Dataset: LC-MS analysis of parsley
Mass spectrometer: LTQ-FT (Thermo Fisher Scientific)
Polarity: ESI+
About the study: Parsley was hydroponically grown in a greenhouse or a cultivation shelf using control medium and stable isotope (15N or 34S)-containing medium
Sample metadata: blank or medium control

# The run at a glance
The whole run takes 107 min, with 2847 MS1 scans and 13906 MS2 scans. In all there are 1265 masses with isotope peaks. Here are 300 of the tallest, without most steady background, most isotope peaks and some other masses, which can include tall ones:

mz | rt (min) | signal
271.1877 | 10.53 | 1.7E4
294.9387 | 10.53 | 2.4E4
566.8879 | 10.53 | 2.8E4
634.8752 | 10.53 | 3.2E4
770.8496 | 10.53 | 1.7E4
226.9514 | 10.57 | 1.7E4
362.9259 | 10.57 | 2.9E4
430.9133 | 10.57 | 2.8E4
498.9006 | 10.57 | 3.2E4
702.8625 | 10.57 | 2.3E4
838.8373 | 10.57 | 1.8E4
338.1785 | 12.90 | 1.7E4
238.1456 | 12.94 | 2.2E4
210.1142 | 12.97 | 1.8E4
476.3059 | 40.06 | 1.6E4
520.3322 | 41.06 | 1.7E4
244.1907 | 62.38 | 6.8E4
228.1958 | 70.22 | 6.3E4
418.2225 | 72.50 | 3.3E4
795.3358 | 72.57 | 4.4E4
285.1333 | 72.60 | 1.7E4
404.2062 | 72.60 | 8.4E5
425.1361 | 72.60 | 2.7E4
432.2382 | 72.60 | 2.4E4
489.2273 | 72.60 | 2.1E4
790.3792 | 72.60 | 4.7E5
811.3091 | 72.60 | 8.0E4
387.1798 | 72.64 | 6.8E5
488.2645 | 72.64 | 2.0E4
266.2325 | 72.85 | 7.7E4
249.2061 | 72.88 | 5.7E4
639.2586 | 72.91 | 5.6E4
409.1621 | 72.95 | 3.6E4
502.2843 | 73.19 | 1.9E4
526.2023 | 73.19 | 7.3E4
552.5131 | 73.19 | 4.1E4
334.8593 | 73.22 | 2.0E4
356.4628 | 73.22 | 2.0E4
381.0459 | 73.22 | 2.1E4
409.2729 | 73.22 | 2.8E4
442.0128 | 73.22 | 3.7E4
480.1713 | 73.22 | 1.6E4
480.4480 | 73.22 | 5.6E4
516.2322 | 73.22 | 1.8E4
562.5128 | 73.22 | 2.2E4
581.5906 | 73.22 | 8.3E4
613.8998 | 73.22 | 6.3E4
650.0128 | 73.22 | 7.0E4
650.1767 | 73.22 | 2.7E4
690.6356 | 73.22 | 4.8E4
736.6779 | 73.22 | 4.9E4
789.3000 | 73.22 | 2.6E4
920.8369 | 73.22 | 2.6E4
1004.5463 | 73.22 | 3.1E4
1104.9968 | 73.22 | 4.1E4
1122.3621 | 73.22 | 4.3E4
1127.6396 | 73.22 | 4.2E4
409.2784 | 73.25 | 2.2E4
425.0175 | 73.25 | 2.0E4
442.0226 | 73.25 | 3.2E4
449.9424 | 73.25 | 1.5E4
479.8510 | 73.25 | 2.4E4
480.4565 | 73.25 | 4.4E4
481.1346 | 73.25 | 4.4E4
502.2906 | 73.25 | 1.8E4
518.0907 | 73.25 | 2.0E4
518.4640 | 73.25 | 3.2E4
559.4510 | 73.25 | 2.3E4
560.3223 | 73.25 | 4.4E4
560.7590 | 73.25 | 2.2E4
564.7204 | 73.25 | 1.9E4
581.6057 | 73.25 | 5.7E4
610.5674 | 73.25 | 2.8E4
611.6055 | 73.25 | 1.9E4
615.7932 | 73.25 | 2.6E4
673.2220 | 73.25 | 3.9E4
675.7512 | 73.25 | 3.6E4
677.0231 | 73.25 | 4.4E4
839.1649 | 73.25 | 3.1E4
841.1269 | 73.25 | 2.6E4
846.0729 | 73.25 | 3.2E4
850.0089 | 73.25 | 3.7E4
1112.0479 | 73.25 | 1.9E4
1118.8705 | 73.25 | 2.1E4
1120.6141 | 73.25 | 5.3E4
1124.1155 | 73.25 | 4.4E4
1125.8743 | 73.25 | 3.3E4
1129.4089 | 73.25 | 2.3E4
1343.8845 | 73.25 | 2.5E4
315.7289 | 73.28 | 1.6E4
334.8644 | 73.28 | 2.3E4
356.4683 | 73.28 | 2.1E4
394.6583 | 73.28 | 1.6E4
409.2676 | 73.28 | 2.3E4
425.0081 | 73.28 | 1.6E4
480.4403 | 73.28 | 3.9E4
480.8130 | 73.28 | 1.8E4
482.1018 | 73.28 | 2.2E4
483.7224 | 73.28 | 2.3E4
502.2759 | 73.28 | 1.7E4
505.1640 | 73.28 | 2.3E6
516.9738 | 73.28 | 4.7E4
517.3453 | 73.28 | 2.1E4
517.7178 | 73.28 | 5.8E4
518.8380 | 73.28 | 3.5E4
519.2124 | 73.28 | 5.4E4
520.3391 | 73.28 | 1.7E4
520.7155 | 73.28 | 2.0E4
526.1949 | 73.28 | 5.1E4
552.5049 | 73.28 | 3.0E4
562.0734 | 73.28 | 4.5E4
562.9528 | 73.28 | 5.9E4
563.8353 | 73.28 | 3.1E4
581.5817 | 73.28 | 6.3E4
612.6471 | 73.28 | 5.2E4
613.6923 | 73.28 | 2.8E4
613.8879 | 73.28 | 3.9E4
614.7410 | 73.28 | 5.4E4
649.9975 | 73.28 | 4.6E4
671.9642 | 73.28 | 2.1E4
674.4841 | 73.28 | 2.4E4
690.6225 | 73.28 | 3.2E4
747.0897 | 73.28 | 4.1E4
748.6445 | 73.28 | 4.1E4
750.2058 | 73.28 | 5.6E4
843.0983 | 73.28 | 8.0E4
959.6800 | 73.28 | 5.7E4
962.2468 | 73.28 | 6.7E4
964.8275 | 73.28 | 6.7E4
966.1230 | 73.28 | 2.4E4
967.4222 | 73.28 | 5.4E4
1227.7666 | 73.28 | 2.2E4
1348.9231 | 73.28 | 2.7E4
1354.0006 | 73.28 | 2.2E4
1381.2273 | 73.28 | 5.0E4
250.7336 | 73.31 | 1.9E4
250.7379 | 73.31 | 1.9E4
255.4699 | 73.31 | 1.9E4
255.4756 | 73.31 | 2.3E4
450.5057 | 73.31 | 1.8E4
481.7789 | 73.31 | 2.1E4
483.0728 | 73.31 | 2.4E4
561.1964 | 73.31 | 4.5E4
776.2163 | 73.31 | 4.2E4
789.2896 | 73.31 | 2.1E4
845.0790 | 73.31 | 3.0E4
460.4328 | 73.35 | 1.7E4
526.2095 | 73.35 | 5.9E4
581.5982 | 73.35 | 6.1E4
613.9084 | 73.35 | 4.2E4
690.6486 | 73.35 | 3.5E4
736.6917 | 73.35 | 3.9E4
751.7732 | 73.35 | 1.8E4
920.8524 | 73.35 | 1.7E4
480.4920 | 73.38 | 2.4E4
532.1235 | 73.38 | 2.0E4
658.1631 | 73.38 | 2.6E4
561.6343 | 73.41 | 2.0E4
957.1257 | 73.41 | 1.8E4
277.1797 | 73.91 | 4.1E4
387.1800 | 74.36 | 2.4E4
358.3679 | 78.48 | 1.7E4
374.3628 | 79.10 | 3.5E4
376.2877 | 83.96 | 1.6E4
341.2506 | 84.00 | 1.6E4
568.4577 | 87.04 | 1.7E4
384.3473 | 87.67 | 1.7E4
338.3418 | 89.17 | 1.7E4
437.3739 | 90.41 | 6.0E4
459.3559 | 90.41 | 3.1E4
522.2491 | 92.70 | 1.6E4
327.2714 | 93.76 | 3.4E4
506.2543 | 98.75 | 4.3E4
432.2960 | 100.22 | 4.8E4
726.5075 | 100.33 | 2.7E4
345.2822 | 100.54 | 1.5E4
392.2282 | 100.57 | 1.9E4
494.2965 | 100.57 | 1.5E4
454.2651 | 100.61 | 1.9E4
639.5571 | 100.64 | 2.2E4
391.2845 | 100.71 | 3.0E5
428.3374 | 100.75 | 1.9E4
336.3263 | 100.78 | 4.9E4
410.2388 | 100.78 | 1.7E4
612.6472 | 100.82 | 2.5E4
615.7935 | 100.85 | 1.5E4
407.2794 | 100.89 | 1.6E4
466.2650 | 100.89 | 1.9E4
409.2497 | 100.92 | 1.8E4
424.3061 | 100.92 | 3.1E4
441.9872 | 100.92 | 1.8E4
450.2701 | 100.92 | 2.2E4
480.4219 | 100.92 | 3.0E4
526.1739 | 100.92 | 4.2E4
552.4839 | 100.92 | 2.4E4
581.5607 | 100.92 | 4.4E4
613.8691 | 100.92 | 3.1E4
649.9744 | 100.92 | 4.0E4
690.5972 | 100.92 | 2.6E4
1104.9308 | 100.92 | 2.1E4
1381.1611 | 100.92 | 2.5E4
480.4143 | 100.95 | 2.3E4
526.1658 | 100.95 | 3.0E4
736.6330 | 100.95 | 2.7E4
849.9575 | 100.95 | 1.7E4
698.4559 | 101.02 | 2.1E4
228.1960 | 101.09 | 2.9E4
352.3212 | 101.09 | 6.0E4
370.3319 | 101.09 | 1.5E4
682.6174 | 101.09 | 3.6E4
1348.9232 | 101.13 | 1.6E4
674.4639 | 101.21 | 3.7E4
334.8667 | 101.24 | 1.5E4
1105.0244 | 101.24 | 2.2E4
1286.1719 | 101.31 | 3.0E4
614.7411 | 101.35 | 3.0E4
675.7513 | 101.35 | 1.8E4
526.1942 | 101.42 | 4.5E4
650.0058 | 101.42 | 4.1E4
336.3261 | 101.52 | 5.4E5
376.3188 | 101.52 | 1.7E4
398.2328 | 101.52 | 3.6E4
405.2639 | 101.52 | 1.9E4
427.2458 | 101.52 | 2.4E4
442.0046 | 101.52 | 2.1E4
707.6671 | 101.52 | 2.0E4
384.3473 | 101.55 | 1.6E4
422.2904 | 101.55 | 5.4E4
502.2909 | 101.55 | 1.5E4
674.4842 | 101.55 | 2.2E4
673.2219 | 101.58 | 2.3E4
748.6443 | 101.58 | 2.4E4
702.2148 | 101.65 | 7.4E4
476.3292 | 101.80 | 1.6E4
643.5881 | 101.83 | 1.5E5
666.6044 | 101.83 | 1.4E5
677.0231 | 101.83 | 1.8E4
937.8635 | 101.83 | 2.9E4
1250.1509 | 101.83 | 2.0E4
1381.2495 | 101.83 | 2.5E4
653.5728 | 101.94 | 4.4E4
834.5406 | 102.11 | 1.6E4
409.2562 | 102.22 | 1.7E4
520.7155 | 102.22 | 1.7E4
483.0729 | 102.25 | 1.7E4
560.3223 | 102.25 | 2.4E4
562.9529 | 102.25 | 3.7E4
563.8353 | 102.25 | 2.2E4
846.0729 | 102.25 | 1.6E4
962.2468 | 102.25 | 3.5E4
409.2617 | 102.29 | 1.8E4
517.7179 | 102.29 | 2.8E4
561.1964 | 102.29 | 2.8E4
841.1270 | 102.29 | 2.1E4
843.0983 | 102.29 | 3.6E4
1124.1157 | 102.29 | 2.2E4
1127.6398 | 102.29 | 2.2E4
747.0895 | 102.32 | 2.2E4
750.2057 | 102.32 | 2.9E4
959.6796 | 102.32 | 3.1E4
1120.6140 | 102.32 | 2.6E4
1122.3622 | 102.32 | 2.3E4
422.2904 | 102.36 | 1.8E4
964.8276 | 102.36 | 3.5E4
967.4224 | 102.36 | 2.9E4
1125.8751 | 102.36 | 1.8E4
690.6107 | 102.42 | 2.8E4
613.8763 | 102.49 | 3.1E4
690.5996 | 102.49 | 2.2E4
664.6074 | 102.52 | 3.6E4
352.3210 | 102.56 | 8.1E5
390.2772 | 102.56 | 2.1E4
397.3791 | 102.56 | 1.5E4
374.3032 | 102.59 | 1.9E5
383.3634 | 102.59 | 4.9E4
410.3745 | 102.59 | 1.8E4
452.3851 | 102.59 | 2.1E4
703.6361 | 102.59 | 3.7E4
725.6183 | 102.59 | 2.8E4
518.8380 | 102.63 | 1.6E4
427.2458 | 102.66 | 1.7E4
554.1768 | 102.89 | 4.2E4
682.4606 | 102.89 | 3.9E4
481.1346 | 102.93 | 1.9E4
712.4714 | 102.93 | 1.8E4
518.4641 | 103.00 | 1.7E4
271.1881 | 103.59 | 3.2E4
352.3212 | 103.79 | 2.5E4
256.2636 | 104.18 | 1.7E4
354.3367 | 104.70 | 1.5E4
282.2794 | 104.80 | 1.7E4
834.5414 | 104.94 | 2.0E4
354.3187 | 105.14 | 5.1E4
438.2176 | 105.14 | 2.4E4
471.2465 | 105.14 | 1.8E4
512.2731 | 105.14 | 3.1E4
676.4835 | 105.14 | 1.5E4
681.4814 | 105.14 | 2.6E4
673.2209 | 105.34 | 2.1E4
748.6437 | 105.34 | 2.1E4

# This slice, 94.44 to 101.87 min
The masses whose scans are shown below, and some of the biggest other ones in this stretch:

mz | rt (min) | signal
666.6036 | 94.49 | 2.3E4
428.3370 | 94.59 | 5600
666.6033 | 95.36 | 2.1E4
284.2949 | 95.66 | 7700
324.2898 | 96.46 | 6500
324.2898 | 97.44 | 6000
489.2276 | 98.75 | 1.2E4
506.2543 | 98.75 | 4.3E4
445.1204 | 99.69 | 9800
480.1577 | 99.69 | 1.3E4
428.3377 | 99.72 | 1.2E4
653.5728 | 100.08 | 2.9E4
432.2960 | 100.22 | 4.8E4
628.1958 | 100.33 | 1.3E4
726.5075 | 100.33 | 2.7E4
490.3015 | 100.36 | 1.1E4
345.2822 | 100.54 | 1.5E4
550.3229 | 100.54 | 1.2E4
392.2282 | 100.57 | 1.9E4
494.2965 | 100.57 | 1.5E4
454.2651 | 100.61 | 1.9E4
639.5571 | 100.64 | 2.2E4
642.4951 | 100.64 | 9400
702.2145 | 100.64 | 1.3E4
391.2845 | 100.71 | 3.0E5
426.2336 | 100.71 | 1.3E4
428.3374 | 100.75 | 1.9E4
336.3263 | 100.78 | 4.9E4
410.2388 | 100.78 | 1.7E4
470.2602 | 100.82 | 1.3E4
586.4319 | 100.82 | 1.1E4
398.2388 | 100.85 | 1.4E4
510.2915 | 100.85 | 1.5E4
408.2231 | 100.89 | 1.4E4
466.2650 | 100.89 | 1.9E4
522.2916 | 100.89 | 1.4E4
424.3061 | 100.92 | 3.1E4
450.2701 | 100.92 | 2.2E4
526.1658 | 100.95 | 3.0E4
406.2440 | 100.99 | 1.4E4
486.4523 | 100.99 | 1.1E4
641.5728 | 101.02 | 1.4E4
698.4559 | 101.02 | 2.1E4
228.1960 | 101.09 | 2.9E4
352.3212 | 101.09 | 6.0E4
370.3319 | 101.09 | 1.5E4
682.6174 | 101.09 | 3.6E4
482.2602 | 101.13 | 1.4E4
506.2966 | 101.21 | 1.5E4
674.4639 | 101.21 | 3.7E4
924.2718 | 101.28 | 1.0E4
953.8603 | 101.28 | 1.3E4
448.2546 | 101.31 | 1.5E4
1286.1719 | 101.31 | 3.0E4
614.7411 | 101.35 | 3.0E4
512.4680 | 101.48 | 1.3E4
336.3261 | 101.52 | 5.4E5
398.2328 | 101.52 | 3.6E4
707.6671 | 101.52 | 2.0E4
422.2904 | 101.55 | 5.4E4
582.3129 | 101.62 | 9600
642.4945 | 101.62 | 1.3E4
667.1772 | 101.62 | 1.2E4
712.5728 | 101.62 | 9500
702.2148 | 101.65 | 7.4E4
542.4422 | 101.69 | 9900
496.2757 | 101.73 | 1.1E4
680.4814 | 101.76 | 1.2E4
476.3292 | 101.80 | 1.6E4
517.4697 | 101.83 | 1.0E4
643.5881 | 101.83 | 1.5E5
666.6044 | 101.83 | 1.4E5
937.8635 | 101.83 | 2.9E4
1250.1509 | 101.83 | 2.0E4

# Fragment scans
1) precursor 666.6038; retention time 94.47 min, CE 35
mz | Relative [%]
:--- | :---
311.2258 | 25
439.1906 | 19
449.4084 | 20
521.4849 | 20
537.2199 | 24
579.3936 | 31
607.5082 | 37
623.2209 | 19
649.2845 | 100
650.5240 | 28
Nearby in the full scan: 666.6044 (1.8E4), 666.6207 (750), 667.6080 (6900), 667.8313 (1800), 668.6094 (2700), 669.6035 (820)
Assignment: Ion formula probably C41H80NO5+. A better scan would help confirm this. Much of the strong signal is not assigned to this ion.

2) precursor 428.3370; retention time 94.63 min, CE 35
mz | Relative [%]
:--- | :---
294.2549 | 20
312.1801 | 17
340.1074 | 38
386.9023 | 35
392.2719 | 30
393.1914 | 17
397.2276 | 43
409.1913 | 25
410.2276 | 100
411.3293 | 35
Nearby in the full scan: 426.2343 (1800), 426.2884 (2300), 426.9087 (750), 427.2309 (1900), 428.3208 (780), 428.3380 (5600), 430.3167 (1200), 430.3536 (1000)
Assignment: Ion formula probably C24H46NO5+. A better scan would help confirm this. Much of the strong signal is not assigned to this ion.

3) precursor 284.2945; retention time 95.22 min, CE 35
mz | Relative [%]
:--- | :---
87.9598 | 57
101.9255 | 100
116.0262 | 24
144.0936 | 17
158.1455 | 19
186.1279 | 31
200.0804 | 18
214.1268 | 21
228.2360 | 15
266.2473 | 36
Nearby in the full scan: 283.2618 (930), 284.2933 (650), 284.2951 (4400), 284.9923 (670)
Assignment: Ion formula probably C18H38NO+. Much of the strong signal is not assigned to this ion.

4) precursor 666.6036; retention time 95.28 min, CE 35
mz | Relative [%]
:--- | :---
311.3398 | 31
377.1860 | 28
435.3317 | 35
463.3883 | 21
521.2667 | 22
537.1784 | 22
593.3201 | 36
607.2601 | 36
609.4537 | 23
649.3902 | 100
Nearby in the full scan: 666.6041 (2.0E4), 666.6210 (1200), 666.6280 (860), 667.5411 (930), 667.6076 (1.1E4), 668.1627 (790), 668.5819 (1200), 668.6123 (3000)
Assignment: Ion formula probably C41H80NO5+. A better scan would help confirm this. Much of the strong signal is not assigned to this ion.

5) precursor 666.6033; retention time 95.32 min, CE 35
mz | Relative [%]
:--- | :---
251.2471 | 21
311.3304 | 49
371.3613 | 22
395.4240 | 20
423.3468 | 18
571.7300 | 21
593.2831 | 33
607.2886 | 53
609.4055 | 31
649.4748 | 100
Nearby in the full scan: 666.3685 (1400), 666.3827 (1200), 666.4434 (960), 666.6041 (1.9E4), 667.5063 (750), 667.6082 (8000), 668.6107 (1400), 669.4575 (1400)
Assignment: Ion formula probably C41H80NO5+. A better scan would help confirm this. Much of the strong signal is not assigned to this ion.

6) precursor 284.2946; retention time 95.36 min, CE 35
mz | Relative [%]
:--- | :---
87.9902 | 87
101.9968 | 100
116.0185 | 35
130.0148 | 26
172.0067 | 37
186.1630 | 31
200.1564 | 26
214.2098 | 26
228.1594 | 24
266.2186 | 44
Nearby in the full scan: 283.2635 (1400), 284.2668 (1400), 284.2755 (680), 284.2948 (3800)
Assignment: Ion formula probably C18H38NO+. Much of the strong signal is not assigned to this ion.

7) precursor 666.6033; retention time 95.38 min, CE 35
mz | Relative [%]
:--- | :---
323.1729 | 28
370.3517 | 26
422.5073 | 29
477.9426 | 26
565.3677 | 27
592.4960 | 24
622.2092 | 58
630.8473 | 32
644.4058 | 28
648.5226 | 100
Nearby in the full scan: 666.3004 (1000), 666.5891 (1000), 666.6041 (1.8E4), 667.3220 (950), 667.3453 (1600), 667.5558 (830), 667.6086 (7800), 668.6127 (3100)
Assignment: Ion formula probably C41H80NO5+. A better scan would help confirm this. Much of the strong signal is not assigned to this ion.

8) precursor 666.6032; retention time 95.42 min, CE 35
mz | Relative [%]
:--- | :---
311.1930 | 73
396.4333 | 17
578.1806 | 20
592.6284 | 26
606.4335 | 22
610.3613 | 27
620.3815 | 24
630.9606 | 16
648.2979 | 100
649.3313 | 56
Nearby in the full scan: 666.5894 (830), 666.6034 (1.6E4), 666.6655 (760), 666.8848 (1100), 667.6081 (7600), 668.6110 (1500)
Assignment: Ion formula probably C41H80NO5+. A better scan would help confirm this. Much of the strong signal is not assigned to this ion.

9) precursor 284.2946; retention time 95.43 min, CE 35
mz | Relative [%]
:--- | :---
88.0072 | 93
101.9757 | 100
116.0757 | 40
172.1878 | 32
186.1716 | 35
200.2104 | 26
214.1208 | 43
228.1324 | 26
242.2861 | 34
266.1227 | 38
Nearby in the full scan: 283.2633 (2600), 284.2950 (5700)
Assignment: Ion formula probably C18H38NO+. Much of the strong signal is not assigned to this ion.

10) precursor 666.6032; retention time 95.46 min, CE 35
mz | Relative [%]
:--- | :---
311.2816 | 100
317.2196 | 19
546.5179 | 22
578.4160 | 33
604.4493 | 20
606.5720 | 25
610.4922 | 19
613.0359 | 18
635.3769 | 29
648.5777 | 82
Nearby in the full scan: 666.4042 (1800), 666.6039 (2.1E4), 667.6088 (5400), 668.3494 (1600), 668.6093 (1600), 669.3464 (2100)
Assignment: Ion formula probably C41H80NO5+. A better scan would help confirm this. Much of the strong signal is not assigned to this ion.

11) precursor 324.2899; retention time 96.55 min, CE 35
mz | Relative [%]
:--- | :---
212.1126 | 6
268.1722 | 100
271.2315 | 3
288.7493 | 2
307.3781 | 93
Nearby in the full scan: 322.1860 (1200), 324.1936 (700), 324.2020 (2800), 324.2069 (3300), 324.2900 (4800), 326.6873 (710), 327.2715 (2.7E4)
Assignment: Ion formula probably C20H38NO2+. Much of the strong signal is not assigned to this ion. The spectrum may be mixed.

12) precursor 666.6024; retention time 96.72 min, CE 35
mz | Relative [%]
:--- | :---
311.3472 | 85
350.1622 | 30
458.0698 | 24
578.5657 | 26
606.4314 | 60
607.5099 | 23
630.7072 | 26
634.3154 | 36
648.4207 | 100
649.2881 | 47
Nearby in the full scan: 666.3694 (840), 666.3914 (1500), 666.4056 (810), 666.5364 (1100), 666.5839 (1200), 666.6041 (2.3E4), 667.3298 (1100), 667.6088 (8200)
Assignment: Ion formula probably C41H80NO5+. A better scan would help confirm this. Much of the strong signal is not assigned to this ion.

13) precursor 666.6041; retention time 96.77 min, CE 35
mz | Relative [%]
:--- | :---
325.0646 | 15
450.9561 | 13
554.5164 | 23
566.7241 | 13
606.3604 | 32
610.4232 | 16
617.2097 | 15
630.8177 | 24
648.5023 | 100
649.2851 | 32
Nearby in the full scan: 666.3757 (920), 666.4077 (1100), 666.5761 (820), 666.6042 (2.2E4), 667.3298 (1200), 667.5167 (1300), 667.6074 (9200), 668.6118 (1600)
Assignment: Ion formula probably C41H80NO5+. A better scan would help confirm this. Much of the strong signal is not assigned to this ion.

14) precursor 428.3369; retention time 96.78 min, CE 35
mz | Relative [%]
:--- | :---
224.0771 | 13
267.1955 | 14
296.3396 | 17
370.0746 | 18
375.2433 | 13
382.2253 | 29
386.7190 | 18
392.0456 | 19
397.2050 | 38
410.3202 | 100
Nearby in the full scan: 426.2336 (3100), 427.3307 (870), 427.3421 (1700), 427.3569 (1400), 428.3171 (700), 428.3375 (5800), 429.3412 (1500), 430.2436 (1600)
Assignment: Ion formula probably C24H46NO5+. Much of the strong signal is not assigned to this ion.

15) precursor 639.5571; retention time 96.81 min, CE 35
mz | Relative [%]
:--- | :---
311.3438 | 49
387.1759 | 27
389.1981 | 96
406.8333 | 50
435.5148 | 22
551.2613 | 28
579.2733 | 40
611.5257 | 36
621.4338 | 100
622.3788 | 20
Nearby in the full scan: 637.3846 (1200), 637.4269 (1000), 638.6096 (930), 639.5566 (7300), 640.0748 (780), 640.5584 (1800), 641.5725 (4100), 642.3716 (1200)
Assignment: Ion formula probably C39H75O6+. A better scan would help confirm this. Much of the strong signal is not assigned to this ion.

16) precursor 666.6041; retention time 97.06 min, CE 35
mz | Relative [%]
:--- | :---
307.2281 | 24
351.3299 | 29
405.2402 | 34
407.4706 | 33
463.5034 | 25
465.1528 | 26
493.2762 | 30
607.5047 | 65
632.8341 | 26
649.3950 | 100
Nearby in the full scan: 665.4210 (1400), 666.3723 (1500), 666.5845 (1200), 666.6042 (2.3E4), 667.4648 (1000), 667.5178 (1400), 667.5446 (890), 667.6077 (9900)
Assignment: Ion formula probably C41H80NO5+. A better scan would help confirm this. Much of the strong signal is not assigned to this ion.

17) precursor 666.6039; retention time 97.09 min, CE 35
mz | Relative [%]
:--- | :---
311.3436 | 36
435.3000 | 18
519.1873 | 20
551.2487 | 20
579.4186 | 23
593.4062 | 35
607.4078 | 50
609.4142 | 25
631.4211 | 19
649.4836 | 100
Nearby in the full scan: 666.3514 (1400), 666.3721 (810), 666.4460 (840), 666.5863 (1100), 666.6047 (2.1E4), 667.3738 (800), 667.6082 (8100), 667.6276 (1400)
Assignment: Ion formula probably C41H80NO5+. A better scan would help confirm this. Much of the strong signal is not assigned to this ion.

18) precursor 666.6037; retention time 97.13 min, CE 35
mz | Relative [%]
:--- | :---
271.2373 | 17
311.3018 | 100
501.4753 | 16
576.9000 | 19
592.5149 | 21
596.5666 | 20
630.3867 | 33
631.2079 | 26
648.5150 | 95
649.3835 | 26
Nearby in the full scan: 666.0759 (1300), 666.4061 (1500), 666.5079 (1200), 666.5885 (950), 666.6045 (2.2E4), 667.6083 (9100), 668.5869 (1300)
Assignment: Ion formula probably C41H80NO5+. A better scan would help confirm this. Much of the strong signal is not assigned to this ion.

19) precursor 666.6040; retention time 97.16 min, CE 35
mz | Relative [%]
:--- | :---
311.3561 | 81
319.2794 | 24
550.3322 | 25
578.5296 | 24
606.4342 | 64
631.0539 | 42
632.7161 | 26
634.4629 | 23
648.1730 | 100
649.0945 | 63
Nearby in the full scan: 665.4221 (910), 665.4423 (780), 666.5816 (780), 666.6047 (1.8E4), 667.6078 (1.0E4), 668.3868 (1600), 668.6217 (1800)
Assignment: Ion formula probably C41H80NO5+. A better scan would help confirm this. Much of the strong signal is not assigned to this ion.

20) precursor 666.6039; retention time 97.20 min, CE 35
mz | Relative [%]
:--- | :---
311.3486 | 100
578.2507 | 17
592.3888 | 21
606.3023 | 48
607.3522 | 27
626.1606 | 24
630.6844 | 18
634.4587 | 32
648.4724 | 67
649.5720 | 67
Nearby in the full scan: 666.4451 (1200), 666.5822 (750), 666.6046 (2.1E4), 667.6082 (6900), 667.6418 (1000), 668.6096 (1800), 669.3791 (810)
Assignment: Ion formula probably C41H80NO5+. A better scan would help confirm this. Much of the strong signal is not assigned to this ion.

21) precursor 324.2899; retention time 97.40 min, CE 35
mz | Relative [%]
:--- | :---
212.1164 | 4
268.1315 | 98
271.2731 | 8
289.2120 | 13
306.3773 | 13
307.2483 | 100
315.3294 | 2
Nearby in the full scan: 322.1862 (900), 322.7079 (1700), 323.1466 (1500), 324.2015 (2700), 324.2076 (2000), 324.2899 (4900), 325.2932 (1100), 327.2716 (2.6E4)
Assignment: Ion formula probably C20H38NO2+. A better scan would help confirm this. Much of the strong signal is not assigned to this ion.

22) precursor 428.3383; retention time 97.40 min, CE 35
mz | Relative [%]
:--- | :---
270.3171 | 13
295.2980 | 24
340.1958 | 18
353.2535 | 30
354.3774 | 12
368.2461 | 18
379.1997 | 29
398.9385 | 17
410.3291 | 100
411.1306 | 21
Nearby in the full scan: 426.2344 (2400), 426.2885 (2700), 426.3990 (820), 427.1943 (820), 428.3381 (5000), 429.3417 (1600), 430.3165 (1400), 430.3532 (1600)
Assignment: Mass differences fit H2O to 410.3291.

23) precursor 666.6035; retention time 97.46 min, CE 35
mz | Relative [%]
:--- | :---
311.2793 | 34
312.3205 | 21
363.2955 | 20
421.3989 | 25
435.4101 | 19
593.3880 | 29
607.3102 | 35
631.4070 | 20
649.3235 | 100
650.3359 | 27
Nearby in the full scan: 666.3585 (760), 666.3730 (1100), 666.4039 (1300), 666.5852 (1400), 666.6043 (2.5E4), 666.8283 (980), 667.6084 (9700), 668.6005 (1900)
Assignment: Ion formula probably C41H80NO5+. A better scan would help confirm this. Much of the strong signal is not assigned to this ion.

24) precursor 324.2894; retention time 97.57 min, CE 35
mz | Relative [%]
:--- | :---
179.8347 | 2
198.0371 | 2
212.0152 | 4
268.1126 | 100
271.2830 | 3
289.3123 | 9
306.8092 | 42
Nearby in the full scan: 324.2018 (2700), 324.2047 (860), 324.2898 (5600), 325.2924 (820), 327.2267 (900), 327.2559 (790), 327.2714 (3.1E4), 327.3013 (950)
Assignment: Ion formula probably C20H38NO2+. Much of the strong signal is not assigned to this ion.

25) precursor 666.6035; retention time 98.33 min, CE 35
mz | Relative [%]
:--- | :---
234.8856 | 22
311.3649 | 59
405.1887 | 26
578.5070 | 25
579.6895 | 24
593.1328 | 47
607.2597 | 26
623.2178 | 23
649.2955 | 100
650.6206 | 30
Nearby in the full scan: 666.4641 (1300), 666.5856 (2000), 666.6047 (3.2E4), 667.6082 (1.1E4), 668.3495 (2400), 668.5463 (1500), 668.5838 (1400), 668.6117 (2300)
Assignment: Ion formula probably C41H80NO5+. A better scan would help confirm this. Much of the strong signal is not assigned to this ion.

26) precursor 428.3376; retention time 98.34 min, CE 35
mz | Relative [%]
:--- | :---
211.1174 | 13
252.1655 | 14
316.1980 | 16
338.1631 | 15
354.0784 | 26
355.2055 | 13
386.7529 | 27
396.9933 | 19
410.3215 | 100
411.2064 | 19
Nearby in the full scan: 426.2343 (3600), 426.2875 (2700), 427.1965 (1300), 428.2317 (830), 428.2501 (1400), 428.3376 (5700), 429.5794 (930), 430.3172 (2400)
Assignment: Ion formula probably C24H46NO5+. Much of the strong signal is not assigned to this ion.

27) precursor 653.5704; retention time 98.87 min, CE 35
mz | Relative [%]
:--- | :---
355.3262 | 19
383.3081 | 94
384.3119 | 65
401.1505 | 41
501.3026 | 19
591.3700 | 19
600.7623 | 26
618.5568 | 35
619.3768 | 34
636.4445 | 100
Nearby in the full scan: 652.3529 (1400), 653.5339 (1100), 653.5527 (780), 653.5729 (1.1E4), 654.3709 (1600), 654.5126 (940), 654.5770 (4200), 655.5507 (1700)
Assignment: Ion formula probably C40H77O6+. Much of the strong signal is not assigned to this ion.

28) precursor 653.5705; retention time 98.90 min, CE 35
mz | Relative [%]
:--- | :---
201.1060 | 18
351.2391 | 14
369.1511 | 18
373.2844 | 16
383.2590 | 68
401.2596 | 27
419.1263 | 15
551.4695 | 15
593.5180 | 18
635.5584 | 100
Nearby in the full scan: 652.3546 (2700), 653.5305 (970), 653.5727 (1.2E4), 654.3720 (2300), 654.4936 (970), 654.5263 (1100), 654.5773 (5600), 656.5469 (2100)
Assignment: Ion formula probably C40H77O6+. Much of the strong signal is not assigned to this ion.

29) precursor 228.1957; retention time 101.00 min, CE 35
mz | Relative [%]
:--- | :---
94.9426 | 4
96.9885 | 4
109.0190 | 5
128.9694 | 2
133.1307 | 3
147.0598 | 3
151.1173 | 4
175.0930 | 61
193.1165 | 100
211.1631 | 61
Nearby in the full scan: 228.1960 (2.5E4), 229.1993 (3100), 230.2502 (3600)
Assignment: Ion formula probably C13H26NO2+. Much of the strong signal is not assigned to this ion.

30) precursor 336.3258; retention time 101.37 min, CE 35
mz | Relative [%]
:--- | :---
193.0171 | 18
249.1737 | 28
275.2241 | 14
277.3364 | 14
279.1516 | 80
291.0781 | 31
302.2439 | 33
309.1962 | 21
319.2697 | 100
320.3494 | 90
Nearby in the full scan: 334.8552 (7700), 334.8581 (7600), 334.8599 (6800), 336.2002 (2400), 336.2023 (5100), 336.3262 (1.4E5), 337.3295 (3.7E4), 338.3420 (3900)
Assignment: Ion formula probably C22H42NO+. A better scan would help confirm this. Much of the strong signal is not assigned to this ion.

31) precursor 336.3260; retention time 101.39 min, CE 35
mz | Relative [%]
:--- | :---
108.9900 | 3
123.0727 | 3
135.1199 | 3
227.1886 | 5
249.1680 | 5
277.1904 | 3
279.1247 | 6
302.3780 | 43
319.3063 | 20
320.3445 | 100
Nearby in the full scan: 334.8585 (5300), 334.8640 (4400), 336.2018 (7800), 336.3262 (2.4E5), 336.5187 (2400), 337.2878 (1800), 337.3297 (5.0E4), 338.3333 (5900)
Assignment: Ion formula probably C22H42NO+. A better scan would help confirm this. Much of the strong signal is not assigned to this ion.

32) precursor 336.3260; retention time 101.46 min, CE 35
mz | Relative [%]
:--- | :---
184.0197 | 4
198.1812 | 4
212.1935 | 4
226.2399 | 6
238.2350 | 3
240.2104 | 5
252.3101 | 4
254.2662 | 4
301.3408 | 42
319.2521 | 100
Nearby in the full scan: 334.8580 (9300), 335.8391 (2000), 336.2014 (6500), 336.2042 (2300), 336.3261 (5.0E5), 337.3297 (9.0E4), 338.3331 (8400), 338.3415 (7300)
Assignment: Ion formula probably C22H42NO+. A better scan would help confirm this. Much of the strong signal is not assigned to this ion.

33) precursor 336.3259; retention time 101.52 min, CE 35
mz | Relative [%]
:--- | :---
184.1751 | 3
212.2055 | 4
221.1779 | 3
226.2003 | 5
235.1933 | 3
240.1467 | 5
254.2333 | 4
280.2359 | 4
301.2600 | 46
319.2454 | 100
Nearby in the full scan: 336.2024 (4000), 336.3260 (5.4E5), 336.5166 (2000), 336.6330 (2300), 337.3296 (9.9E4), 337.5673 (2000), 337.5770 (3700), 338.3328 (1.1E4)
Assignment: Ion formula probably C22H42NO+. A better scan would help confirm this. Much of the strong signal is not assigned to this ion.

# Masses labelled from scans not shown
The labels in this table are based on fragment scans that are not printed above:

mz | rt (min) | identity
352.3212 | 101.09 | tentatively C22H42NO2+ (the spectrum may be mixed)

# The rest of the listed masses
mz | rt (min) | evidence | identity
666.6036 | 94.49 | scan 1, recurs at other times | tentatively C41H80NO5+ (the spectrum may be mixed) (perhaps background, or a peak's tail)
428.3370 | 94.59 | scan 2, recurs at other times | tentatively C24H46NO5+ (the spectrum may be mixed) (perhaps background, or a peak's tail)
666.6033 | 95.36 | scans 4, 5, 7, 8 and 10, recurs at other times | tentatively C41H80NO5+ (the spectrum may be mixed) (perhaps background, or a peak's tail)
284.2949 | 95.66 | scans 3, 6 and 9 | tentatively C18H38NO+ (the spectrum may be mixed)
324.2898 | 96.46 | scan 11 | tentatively C20H38NO2+ (the spectrum may be mixed)
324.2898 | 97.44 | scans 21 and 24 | tentatively C20H38NO2+ (the spectrum may be mixed)
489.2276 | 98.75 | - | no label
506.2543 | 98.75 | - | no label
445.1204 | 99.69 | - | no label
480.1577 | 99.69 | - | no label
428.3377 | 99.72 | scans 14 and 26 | tentatively C24H46NO5+ (the spectrum may be mixed)
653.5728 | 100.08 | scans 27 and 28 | tentatively C40H77O6+ (the spectrum may be mixed)
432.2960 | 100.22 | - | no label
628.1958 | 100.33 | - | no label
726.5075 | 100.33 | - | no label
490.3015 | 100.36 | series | probably an ethoxylated polymer, in a series 44.026 Da apart in neutral mass
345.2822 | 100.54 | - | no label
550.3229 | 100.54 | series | probably an ethoxylated polymer, in a series 44.026 Da apart in neutral mass
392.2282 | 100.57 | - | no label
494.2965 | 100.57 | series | probably an ethoxylated polymer, in a series 44.026 Da apart in neutral mass
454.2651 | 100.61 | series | probably an ethoxylated polymer, in a series 44.026 Da apart in neutral mass
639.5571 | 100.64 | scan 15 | tentatively C39H75O6+ (the spectrum may be mixed)
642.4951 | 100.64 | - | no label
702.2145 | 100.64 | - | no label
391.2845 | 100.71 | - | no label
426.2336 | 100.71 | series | probably an ethoxylated polymer, in a series 44.026 Da apart in neutral mass
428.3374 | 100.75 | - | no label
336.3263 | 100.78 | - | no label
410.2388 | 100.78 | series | probably an ethoxylated polymer, in a series 44.026 Da apart in neutral mass
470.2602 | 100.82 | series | probably an ethoxylated polymer, in a series 44.026 Da apart in neutral mass
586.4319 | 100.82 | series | probably an ethoxylated polymer, in a series 44.026 Da apart in neutral mass
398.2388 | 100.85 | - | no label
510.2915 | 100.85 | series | probably an ethoxylated polymer, in a series 44.026 Da apart in neutral mass
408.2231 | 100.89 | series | probably an ethoxylated polymer, in a series 44.026 Da apart in neutral mass
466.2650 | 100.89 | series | probably an ethoxylated polymer, in a series 44.026 Da apart in neutral mass
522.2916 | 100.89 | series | probably an ethoxylated polymer, in a series 44.026 Da apart in neutral mass
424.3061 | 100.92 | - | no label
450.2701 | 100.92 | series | probably an ethoxylated polymer, in a series 44.026 Da apart in neutral mass
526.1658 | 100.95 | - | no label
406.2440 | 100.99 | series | probably an ethoxylated polymer, in a series 44.026 Da apart in neutral mass
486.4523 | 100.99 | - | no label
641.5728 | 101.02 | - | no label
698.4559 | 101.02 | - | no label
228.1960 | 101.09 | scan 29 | tentatively C13H26NO2+ (the spectrum may be mixed)
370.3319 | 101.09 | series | probably an ethoxylated polymer, in a series 44.026 Da apart in neutral mass
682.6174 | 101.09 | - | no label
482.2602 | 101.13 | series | probably an ethoxylated polymer, in a series 44.026 Da apart in neutral mass
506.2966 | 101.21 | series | probably an ethoxylated polymer, in a series 44.026 Da apart in neutral mass
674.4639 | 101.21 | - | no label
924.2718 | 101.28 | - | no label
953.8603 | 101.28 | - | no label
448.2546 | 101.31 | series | probably an ethoxylated polymer, in a series 44.026 Da apart in neutral mass
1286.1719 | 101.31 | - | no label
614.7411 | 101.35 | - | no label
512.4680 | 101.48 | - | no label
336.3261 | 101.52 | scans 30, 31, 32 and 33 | tentatively C22H42NO+ (the spectrum may be mixed)
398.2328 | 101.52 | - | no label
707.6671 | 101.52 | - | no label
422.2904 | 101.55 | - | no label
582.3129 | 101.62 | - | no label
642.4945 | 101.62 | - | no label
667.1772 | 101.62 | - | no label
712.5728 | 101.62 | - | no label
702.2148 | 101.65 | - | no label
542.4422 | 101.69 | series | probably an ethoxylated polymer, in a series 44.026 Da apart in neutral mass
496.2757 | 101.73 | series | probably an ethoxylated polymer, in a series 44.026 Da apart in neutral mass
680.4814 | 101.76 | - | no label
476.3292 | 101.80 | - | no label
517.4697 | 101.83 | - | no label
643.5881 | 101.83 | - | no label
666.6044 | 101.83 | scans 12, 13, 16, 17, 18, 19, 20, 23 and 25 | tentatively C41H80NO5+ (the spectrum may be mixed)
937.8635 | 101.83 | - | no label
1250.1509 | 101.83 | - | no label